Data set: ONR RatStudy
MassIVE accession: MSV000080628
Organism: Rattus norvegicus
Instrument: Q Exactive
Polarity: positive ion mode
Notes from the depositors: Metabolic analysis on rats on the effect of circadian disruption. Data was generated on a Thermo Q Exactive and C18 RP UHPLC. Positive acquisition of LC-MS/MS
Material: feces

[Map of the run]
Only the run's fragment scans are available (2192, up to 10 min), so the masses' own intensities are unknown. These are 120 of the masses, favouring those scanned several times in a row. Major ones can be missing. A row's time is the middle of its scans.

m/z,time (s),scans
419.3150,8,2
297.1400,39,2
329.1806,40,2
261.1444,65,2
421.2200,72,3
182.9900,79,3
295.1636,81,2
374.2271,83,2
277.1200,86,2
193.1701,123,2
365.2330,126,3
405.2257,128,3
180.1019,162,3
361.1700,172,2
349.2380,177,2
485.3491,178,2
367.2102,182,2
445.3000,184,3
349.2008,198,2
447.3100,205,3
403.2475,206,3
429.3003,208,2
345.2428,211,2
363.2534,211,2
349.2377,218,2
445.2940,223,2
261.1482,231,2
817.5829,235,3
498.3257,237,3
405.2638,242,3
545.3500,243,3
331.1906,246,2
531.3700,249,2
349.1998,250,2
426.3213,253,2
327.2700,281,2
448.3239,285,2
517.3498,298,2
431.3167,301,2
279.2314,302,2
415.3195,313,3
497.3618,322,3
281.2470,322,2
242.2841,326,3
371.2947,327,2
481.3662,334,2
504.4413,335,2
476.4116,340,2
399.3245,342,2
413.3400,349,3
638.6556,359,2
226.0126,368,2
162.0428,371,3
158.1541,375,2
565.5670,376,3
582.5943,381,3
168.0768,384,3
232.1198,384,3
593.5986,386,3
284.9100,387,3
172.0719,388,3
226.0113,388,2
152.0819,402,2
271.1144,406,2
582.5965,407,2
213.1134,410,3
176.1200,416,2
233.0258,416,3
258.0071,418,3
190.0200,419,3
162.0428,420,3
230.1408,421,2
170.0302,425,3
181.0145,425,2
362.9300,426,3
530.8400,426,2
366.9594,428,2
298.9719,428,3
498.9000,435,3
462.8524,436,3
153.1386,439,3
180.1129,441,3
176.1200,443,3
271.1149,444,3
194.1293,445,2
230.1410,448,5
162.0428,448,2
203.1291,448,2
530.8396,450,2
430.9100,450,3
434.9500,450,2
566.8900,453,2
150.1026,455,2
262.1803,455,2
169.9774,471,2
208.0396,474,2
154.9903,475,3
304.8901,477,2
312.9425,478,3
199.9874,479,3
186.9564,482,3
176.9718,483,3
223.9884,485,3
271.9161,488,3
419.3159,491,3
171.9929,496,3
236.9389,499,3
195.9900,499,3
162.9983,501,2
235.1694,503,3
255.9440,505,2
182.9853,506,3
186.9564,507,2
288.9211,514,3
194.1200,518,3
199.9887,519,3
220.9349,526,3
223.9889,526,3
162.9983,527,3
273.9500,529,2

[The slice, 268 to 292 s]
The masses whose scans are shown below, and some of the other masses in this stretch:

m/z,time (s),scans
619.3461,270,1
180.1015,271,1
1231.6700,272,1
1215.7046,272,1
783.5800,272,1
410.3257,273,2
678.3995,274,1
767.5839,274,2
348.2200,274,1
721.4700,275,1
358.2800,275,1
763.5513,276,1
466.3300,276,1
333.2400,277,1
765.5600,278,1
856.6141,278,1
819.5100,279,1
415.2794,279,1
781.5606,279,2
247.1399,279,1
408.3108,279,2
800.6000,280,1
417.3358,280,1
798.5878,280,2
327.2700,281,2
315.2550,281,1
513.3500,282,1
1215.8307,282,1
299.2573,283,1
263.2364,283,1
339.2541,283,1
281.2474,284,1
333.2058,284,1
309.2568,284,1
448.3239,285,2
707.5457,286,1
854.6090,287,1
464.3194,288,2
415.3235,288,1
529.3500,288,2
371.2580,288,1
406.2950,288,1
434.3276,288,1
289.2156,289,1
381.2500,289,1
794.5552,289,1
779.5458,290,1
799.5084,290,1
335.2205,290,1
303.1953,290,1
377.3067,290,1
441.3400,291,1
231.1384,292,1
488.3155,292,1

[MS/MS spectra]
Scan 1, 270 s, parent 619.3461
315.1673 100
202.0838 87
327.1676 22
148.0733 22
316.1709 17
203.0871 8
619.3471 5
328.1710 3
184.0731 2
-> [M+Na]+ of C33H48N4O6, probably Stercobilinogen, CCC1C(=O)NC(Cc2[nH]c(Cc3[nH]c(CC4NC(=O)C(C)C4CC)c(C)c3CCC(=O)O)c(CCC(=O)O)c2C)C1C. Estimated probability 0.77.
Possible structures for C33H48N4O6 [M+Na]+ (probability):
- Stercobilinogen, CCC1C(=O)NC(Cc2[nH]c(Cc3[nH]c(CC4NC(=O)C(C)C4CC)c(C)c3CCC(=O)O)c(CCC(=O)O)c2C)C1C 77%
- not listed 23%
Fragment ions:
- 148.0733 = C7H11NNaO+
- 619.3471 = precursor

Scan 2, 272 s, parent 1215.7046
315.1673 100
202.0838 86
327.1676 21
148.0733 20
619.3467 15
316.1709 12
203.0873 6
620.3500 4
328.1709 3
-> Comes out with scan 1, and together they fit one molecule, C33H48N4O6, as [M+Na]+ there and [2M+Na]+ here. So this ion is probably C66H96N8NaO12+.
Fragment ions:
- 148.0733 = C7H11NNaO+

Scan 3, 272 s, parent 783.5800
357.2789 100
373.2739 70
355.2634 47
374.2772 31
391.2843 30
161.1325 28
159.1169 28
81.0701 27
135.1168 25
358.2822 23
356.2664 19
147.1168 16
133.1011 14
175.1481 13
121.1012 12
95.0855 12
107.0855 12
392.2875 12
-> Ion formula probably C48H79O8+. Estimated probability 0.59.
Possible structures for C48H78O8 [M+H]+ (probability):
- CC(CCC(=O)OC1CCC2(C)C(C1)CC(O)C1C2CC(O)C2(C)C(C(C)CCC(=O)O)CCC12)C1CCC2C3CCC4CC(O)CCC4(C)C3CC(O)C12C 29%
- CC(CCC(=O)O)C1CCC2C3C(O)CC4CC(OC(=O)CCC(C)C5CCC6C7C(O)CC8CC(O)CCC8(C)C7CC(O)C56C)CCC4(C)C3CCC12C 14%
- CC(CCC(=O)OC1CCC2(C)C(C1)CC(O)C1C2CC(O)C2(C)C(C(C)CCC(=O)O)CCC12)C1CCC2C3C(O)CC4CC(O)CCC4(C)C3CCC12C 4%
- not listed 53%
Fragment ions:
- 81.0701 = C6H9+
- 95.0855 = C7H11+
- 107.0855 = C8H11+
- 121.1012 = C9H13+
- 133.1011 = C10H13+
- 135.1168 = C10H15+
- 147.1168 = C11H15+
- 159.1169 = C12H15+
- 161.1325 = C12H17+
- 175.1481 = C13H19+
- 355.2634 = C24H35O2+
- 357.2789 = C24H37O2+
- 373.2739 = C24H37O3+
- 391.2843 = C24H39O4+

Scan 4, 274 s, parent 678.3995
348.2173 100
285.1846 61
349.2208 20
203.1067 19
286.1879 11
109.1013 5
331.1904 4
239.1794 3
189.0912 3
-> Ion formula probably C40H56NO8+. This ion alone may not settle the call. Estimated probability 0.60.
Fragment ions:
- 109.1013 = C8H13+
- 203.1067 = C13H15O2+
- 285.1846 = C19H25O2+
- 331.1904 = C20H27O4+
- 348.2173 = C20H30NO4+

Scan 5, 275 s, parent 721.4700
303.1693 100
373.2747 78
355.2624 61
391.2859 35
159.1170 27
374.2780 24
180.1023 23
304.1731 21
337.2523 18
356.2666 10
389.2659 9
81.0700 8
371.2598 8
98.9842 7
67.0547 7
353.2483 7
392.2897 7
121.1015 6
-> Small ions: 159.1170 C12H15+, 121.1015 C9H13+, 81.0700 C6H9+, 67.0547 C5H7+.

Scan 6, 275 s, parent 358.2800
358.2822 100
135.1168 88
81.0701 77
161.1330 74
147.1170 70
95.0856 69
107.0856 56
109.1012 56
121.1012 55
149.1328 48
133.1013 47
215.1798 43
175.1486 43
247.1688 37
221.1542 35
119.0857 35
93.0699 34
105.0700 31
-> Small ions: 149.1328 C11H17+, 147.1170 C11H15+, 135.1168 C10H15+, 133.1013 C10H13+, 121.1012 C9H13+, 119.0857 C9H11+, 109.1012 C8H13+, 107.0856 C8H11+, 105.0700 C8H9+, 95.0856 C7H11+, 93.0699 C7H9+, 81.0701 C6H9+.

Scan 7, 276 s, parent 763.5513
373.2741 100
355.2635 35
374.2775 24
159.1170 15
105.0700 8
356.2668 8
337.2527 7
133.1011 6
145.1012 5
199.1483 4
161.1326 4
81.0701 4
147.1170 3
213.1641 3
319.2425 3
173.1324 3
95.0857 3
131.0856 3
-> Best formula C48H74O7 as [M+H]+; not identified further.
Fragment ions:
- 105.0700 = C8H9+
- 133.1011 = C10H13+
- 145.1012 = C11H13+
- 159.1170 = C12H15+
- 161.1326 = C12H17+
- 199.1483 = C15H19+
- 337.2527 = C24H33O+
- 355.2635 = C24H35O2+
- 373.2741 = C24H37O3+

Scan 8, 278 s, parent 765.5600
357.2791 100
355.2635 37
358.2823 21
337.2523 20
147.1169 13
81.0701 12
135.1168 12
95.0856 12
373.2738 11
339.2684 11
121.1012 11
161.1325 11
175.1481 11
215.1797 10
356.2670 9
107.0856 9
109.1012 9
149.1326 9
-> Ion formula probably C48H77O7+. This scan alone may not settle the call. Estimated probability 0.79.
Fragment ions:
- 81.0701 = C6H9+
- 95.0856 = C7H11+
- 107.0856 = C8H11+
- 109.1012 = C8H13+
- 121.1012 = C9H13+
- 135.1168 = C10H15+
- 147.1169 = C11H15+
- 149.1326 = C11H17+
- 161.1325 = C12H17+
- 175.1481 = C13H19+
- 215.1797 = C16H23+
- 337.2523 = C24H33O+
- 339.2684 = C24H35O+
- 355.2635 = C24H35O2+
- 357.2791 = C24H37O2+
- 373.2738 = C24H37O3+

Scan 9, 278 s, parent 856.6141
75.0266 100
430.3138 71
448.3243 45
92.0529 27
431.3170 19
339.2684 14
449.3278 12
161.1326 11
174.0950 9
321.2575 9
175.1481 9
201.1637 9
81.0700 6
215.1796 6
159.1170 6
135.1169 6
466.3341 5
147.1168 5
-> Small ions: 161.1326 C12H17+, 159.1170 C12H15+, 147.1168 C11H15+, 135.1169 C10H15+, 81.0700 C6H9+.

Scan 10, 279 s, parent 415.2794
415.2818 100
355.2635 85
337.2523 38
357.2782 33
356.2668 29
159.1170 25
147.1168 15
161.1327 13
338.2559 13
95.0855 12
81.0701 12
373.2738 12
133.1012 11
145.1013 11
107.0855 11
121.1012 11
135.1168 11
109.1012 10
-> [M+Na]+ of C24H40O4; probably ChenoDeoxyCholic acid, CC(CCC(=O)O)C1CCC2C3C(O)CC4CC(O)CCC4(C)C3CCC12C or a near isomer. Estimated probability 0.71.
Fragment ions:
- 81.0701 = C6H9+
- 95.0855 = C7H11+
- 107.0855 = C8H11+
- 109.1012 = C8H13+
- 121.1012 = C9H13+
- 133.1012 = C10H13+
- 135.1168 = C10H15+
- 145.1013 = C11H13+
- 147.1168 = C11H15+
- 159.1170 = C12H15+
- 161.1327 = C12H17+
- 415.2818 = precursor

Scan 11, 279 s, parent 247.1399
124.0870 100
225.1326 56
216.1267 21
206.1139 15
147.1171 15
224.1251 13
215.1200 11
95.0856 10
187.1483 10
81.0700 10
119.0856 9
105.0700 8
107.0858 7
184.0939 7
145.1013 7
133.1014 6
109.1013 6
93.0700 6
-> Ion formula probably C9H19N4O4+. This spectrum alone may not be enough to confirm it. Estimated probability 0.54.
Fragment ions:
- 81.0700 = C6H9+
- 93.0700 = C7H9+
- 95.0856 = C7H11+
- 124.0870 = C6H10N3+
- 206.1139 = C7H16N3O4+ loss of C2H3N

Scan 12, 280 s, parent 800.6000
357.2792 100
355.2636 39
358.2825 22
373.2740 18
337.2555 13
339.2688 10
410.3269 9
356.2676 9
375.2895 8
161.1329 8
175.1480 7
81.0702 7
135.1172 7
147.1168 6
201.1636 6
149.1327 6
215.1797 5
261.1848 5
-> [M+NH4]+ of C48H78O8; a weak lead is CC(CCC(=O)O)C1CCC2C3C(O)CC4CC(OC(=O)CCC(C)C5CCC6C7C(O)CC8CC(O)CCC8(C)C7CC(O)C56C)CCC4(C)C3CCC12C or something close to it. Estimated probability 0.51. Likely class: Steroids and steroid derivatives.
Possible structures for C48H78O8 [M+NH4]+ (probability):
- CC(CCC(=O)O)C1CCC2C3C(O)CC4CC(OC(=O)CCC(C)C5CCC6C7C(O)CC8CC(O)CCC8(C)C7CC(O)C56C)CCC4(C)C3CCC12C 20%
- CC(CCC(=O)OC1CCC2(C)C(C1)CC(O)C1C2CC(O)C2(C)C(C(C)CCC(=O)O)CCC12)C1CCC2C3C(O)CC4CC(O)CCC4(C)C3CCC12C 11%
- CC(CCC(=O)OC1CCC2(C)C(C1)CC(O)C1C2CC(O)C2(C)C(C(C)CCC(=O)O)CCC12)C1CCC2C3CCC4CC(O)CCC4(C)C3CC(O)C12C 5%
- not listed 64%
Fragment ions:
- 81.0702 = C6H9+
- 135.1172 = C10H15+
- 147.1168 = C11H15+
- 149.1327 = C11H17+
- 161.1329 = C12H17+
- 175.1480 = C13H19+
- 201.1636 = C15H21+
- 215.1797 = C16H23+
- 261.1848 = C17H25O2+
- 339.2688 = C24H35O+
- 355.2636 = C24H35O2+
- 357.2792 = C24H37O2+
- 373.2740 = C24H37O3+
- 375.2895 = C24H39O3+
- 410.3269 = C24H44NO4+

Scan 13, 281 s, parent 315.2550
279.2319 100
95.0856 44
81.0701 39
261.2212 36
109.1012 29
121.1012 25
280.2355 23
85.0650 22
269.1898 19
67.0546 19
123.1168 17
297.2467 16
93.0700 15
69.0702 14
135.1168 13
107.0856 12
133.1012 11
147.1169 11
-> Likely formula C18H34O4 ([M+H]+, ion C18H35O4+). Estimated probability 0.79.
Possible structures for C18H34O4 [M+H]+ (probability):
- 18-hydroxy-(9,10)-epoxy-octadecanoate, O=C(O)CCCCCCCC1OC1CCCCCCCCO 10%
- not listed 90%
Fragment ions:
- 67.0546 = C5H7+
- 69.0702 = C5H9+
- 81.0701 = C6H9+
- 85.0650 = C5H9O+
- 93.0700 = C7H9+
- 95.0856 = C7H11+
- 107.0856 = C8H11+
- 109.1012 = C8H13+
- 121.1012 = C9H13+
- 123.1168 = C9H15+
- 133.1012 = C10H13+
- 135.1168 = C10H15+
- 147.1169 = C11H15+
- 261.2212 = C18H29O+ loss of 3 H2O
- 279.2319 = C18H31O2+ loss of 2 H2O

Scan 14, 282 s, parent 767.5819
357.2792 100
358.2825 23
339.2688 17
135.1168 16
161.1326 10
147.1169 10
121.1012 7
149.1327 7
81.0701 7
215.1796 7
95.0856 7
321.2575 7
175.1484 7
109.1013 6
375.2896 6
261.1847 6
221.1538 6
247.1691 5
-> [M+H]+ of C48H78O7; a weak lead is CC(CCC(=O)OC1CCC2(C)C(CCC3C2CC(O)C2(C)C(C(C)CCC(=O)O)CCC32)C1)C1CCC2C3CCC4CC(O)CCC4(C)C3CC(O)C12C or something close to it. Estimated probability 0.51. Likely class: Steroids and steroid derivatives.
Fragment ions:
- 81.0701 = C6H9+
- 95.0856 = C7H11+
- 109.1013 = C8H13+
- 121.1012 = C9H13+
- 135.1168 = C10H15+
- 147.1169 = C11H15+
- 149.1327 = C11H17+
- 161.1326 = C12H17+
- 175.1484 = C13H19+
- 215.1796 = C16H23+
- 221.1538 = C14H21O2+
- 247.1691 = C16H23O2+
- 261.1847 = C17H25O2+
- 321.2575 = C24H33+
- 339.2688 = C24H35O+
- 357.2792 = C24H37O2+
- 375.2896 = C24H39O3+

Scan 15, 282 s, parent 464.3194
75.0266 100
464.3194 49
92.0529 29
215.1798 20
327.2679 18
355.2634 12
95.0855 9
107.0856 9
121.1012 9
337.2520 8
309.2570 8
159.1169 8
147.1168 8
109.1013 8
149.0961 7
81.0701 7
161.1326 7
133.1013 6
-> Level 3: related to the [M+H]+ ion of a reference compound, CSCCNC1CCC2(C)C(C1)CC(O)C1C2CC(O)C2(C)C(C(C)CCC(=O)O)CCC12, with -H2O (-18.0106 Da). Ion formula C27H46NO3S+. The scaffold is a hypothesis.
Fragment ions:
- 75.0266 = C3H7S+
- 81.0701 = C6H9+
- 92.0529 = C3H10NS+
- 95.0855 = C7H11+
- 107.0856 = C8H11+
- 109.1013 = C8H13+
- 121.1012 = C9H13+
- 133.1013 = C10H13+
- 147.1168 = C11H15+
- 159.1169 = C12H15+
- 161.1326 = C12H17+
- 337.2520 = C24H33O+
- 355.2634 = C24H35O2+
- 464.3194 = precursor

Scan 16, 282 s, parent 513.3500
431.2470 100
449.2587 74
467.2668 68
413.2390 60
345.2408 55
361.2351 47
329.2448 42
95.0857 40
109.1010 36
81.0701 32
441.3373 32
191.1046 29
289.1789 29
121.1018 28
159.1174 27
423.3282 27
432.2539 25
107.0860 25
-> Small ions: 159.1174 C12H15+, 121.1018 C9H13+, 109.1010 C8H13+, 107.0860 C8H11+, 95.0857 C7H11+, 81.0701 C6H9+.

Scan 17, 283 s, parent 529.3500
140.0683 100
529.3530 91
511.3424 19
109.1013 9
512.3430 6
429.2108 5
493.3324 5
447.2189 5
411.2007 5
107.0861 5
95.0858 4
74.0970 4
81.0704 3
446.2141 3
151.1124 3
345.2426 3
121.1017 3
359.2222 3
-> Likely formula C30H50O6 ([M+Na]+, ion C30H50NaO6+).

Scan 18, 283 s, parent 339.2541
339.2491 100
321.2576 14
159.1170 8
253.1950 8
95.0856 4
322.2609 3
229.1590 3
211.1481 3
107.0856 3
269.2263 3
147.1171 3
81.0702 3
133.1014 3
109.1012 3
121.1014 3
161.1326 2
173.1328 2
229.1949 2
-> Small ions: 161.1326 C12H17+, 147.1171 C11H15+, 133.1014 C10H13+, 121.1014 C9H13+, 109.1012 C8H13+, 107.0856 C8H11+, 95.0856 C7H11+, 81.0702 C6H9+.

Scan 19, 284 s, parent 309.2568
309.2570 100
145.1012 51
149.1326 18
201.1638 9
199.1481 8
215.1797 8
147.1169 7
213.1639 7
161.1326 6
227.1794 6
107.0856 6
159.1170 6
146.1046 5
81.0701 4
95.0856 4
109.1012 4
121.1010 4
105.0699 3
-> Ion formula probably C23H33+. Possibly formed in the source. Estimated probability 0.89.
Fragment ions:
- 81.0701 = C6H9+
- 95.0856 = C7H11+
- 105.0699 = C8H9+
- 107.0856 = C8H11+
- 109.1012 = C8H13+
- 121.1010 = C9H13+
- 145.1012 = C11H13+
- 147.1169 = C11H15+
- 149.1326 = C11H17+
- 159.1170 = C12H15+
- 161.1326 = C12H17+
- 199.1481 = C15H19+
- 201.1638 = C15H21+
- 213.1639 = C16H21+ loss of C7H12
- 215.1797 = C16H23+ loss of C7H10
- 227.1794 = C17H23+ loss of C6H10
- 309.2570 = precursor

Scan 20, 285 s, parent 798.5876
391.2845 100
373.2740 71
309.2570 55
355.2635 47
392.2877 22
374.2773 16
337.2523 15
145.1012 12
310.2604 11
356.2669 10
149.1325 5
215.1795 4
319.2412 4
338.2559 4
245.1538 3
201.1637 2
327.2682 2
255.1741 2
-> [2M+NH4]+ of C24H38O4; probably 12-Ketolithocholic acid, CC(CCC(=O)O)C1CCC2C3CCC4CC(O)CCC4(C)C3CC(=O)C12C or a near isomer. Estimated probability 0.76. Likely class: Steroids and steroid derivatives. This ion alone may not settle the call.
Fragment ions:
- 145.1012 = C11H13+
- 149.1325 = C11H17+
- 215.1795 = C16H23+
- 309.2570 = C23H33+
- 337.2523 = C24H33O+
- 355.2635 = C24H35O2+
- 373.2740 = C24H37O3+
- 391.2845 = C24H39O4+

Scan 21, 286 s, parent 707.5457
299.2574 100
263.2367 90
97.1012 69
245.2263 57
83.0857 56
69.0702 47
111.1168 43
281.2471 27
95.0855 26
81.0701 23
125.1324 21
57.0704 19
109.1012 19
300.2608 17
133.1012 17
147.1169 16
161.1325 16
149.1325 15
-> Candidate ion formulas, none certain: C42H75O8+ 0.54. Top candidate: [M+H]+ of C42H74O8. Assuming C42H75O8+: fragment formulas: 299.2574 C18H35O3+, 281.2471 C18H33O2+, 263.2367 C18H31O+, 245.2263 C18H29+, 161.1325 C12H17+, 149.1325 C11H17+, 147.1169 C11H15+, 133.1012 C10H13+, 125.1324 C9H17+, 111.1168 C8H15+, 109.1012 C8H13+, 97.1012 C7H13+, 95.0855 C7H11+, 83.0857 C6H11+, 81.0701 C6H9+, 69.0702 C5H9+, 57.0704 C4H9+.

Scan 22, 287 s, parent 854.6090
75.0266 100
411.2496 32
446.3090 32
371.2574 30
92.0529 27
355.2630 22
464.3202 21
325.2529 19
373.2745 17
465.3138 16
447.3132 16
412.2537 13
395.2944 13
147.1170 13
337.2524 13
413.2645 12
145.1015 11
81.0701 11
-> Small ions: 147.1170 C11H15+, 145.1015 C11H13+, 81.0701 C6H9+.

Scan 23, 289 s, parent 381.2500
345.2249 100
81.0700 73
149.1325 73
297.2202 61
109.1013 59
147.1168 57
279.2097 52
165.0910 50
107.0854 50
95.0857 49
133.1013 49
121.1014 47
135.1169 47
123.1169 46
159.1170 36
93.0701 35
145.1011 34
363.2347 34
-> Small ions: 159.1170 C12H15+, 149.1325 C11H17+, 147.1168 C11H15+, 145.1011 C11H13+, 135.1169 C10H15+, 133.1013 C10H13+, 123.1169 C9H15+, 121.1014 C9H13+, 109.1013 C8H13+, 107.0854 C8H11+, 95.0857 C7H11+, 93.0701 C7H9+, 81.0700 C6H9+. Candidate ion formulas, none certain: C18H37O8+ 0.11.

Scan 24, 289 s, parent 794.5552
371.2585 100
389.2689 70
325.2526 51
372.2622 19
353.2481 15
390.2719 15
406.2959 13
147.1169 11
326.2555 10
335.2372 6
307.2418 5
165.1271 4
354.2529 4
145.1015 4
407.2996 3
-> [2M+NH4]+ of C24H36O4; best candidate, uncertain: 3,12-Diketocholanic acid, CC(CCC(=O)O)C1CCC2C3CCC4CC(=O)CCC4(C)C3CC(=O)C12C. Estimated probability 0.54. Likely class: Steroids and steroid derivatives. This ion alone may not settle the call.
Fragment ions:
- 147.1169 = C11H15+
- 165.1271 = C11H17O+
- 307.2418 = C23H31+
- 325.2526 = C23H33O+
- 335.2372 = C24H31O+
- 353.2481 = C24H33O2+
- 371.2585 = C24H35O3+
- 389.2689 = C24H37O4+
- 406.2959 = C24H40NO4+

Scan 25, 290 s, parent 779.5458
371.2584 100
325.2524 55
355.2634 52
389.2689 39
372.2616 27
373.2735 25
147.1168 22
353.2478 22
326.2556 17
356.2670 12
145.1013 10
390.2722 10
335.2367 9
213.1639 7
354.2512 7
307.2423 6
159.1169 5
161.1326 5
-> Small ions: 159.1169 C12H15+, 147.1168 C11H15+, 145.1013 C11H13+.

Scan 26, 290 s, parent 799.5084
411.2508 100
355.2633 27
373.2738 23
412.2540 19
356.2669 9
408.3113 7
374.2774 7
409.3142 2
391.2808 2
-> Appears at about the same time as scan 24, and the two masses fit one molecule, C24H36O4, as [2M+NH4]+ there and [2M+Na]+ here. So this ion is probably C48H72NaO8+.

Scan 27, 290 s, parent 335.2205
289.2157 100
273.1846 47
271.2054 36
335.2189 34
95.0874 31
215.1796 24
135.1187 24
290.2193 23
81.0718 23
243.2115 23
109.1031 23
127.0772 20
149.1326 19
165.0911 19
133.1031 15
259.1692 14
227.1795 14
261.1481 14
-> Likely formula C20H30O4 ([M+H]+, ion C20H31O4+). This scan alone may not settle the call. Estimated probability 0.83.
Possible structures for C20H30O4 [M+H]+ (probability):
- CC1(C(=O)O)CCCC2(C)C3CCC4CC3(CCC12)CC4C(=O)O 5%
- C=CC1(C)CC(O)C2(CCC3C(C)(C(=O)O)CCCC3(C)C2=O)C1 5%
- not listed 90%
Fragment ions:
- 149.1326 = C11H17+
- 165.0911 = C10H13O2+
- 215.1796 = C16H23+
- 227.1795 = C17H23+
- 243.2115 = C18H27+ loss of C2H4O4
- 259.1692 = C17H23O2+ loss of C3H8O2
- 261.1481 = C16H21O3+ loss of C4H10O
- 271.2054 = C19H27O+ loss of CH2O2 + H2O
- 273.1846 = C18H25O2+ loss of C2H6O2
- 289.2157 = C19H29O2+ loss of CH2O2
- 335.2189 = precursor

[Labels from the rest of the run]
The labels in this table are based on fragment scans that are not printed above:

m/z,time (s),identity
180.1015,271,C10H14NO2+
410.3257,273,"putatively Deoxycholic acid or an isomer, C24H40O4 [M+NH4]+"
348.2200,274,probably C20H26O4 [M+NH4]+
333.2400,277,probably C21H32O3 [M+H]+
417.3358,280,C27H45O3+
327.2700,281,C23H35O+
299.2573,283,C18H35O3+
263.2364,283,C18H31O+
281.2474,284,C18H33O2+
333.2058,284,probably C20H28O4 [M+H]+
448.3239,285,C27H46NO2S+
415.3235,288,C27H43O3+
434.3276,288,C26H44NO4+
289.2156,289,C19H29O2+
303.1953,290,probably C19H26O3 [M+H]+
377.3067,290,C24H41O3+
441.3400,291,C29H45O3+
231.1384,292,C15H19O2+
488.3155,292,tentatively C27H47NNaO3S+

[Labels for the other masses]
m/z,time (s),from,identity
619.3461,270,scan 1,"likely Stercobilinogen, C33H48N4O6 [M+Na]+"
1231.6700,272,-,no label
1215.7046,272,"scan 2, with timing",probably [2M+Na]+ of the molecule that gives 619.3461 (likely Stercobilinogen)
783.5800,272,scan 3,tentatively C48H79O8+
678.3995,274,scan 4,tentatively C40H56NO8+
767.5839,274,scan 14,"tentatively CC(CCC(=O)OC1CCC2(C)C(CCC3C2CC(O)C2(C)C(C(C)CCC(=O)O)CCC32)C1)C1CCC2C3CCC4CC(O)CCC4(C)C3CC(O)C12C or an isomer, C48H78O7 [M+H]+"
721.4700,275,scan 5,no label
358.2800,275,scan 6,no label
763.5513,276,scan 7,probably C48H74O7 [M+H]+
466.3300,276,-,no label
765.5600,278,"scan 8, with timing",probably [M+H-H2O]+ of the molecule that gives 800.6000 (C48H78O8)
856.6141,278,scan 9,no label
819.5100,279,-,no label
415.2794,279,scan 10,"likely ChenoDeoxyCholic acid or an isomer, C24H40O4 [M+Na]+"
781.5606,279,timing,probably [2M+H]+ of the molecule that gives 798.5878 (likely 12-Ketolithocholic acid or an isomer)
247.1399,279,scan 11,tentatively C9H19N4O4+
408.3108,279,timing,probably [M+NH4]+ of the molecule that gives 798.5878 (likely 12-Ketolithocholic acid or an isomer)
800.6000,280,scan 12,"tentatively CC(CCC(=O)O)C1CCC2C3C(O)CC4CC(OC(=O)CCC(C)C5CCC6C7C(O)CC8CC(O)CCC8(C)C7CC(O)C56C)CCC4(C)C3CCC12C or an isomer, C48H78O8 [M+NH4]+"
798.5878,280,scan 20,"likely 12-Ketolithocholic acid or an isomer, C24H38O4 [2M+NH4]+"
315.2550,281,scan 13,probably C18H34O4 [M+H]+
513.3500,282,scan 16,no label
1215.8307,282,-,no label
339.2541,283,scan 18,no label
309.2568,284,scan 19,tentatively C23H33+
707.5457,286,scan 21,no label
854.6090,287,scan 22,no label
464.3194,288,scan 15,C27H46NO3S+
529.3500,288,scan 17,probably C30H50O6 [M+Na]+
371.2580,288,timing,"probably [M+H-H2O]+ of the molecule that gives 794.5552 (tentatively 3,12-Diketocholanic acid)"
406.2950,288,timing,"probably [M+NH4]+ of the molecule that gives 794.5552 (tentatively 3,12-Diketocholanic acid)"
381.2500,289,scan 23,no label
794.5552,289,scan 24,"tentatively 3,12-Diketocholanic acid, C24H36O4 [2M+NH4]+"
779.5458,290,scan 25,no label
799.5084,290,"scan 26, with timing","probably [2M+Na]+ of the molecule that gives 794.5552 (tentatively 3,12-Diketocholanic acid)"
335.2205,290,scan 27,probably C20H30O4 [M+H]+

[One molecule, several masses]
- At 270 s, 2 masses probably come from one molecule, likely Stercobilinogen (C33H48N4O6): 619.3461 [M+Na]+ and 1215.7046 [2M+Na]+.
- At 280 s, 2 masses probably come from one molecule, tentatively CC(CCC(=O)O)C1CCC2C3C(O)CC4CC(OC(=O)CCC(C)C5CCC6C7C(O)CC8CC(O)CCC8(C)C7CC(O)C56C)CCC4(C)C3CCC12C or an isomer (C48H78O8): 800.6000 [M+NH4]+ and 765.5600 [M+H-H2O]+.
- At 280 s, 3 masses probably come from one molecule, likely 12-Ketolithocholic acid or an isomer (C24H38O4): 798.5878 [2M+NH4]+, 408.3108 [M+NH4]+ and 781.5606 [2M+H]+.
- At 289 s, 4 masses probably come from one molecule, tentatively 3,12-Diketocholanic acid (C24H36O4): 794.5552 [2M+NH4]+, 406.2950 [M+NH4]+, 371.2580 [M+H-H2O]+ and 799.5084 [2M+Na]+.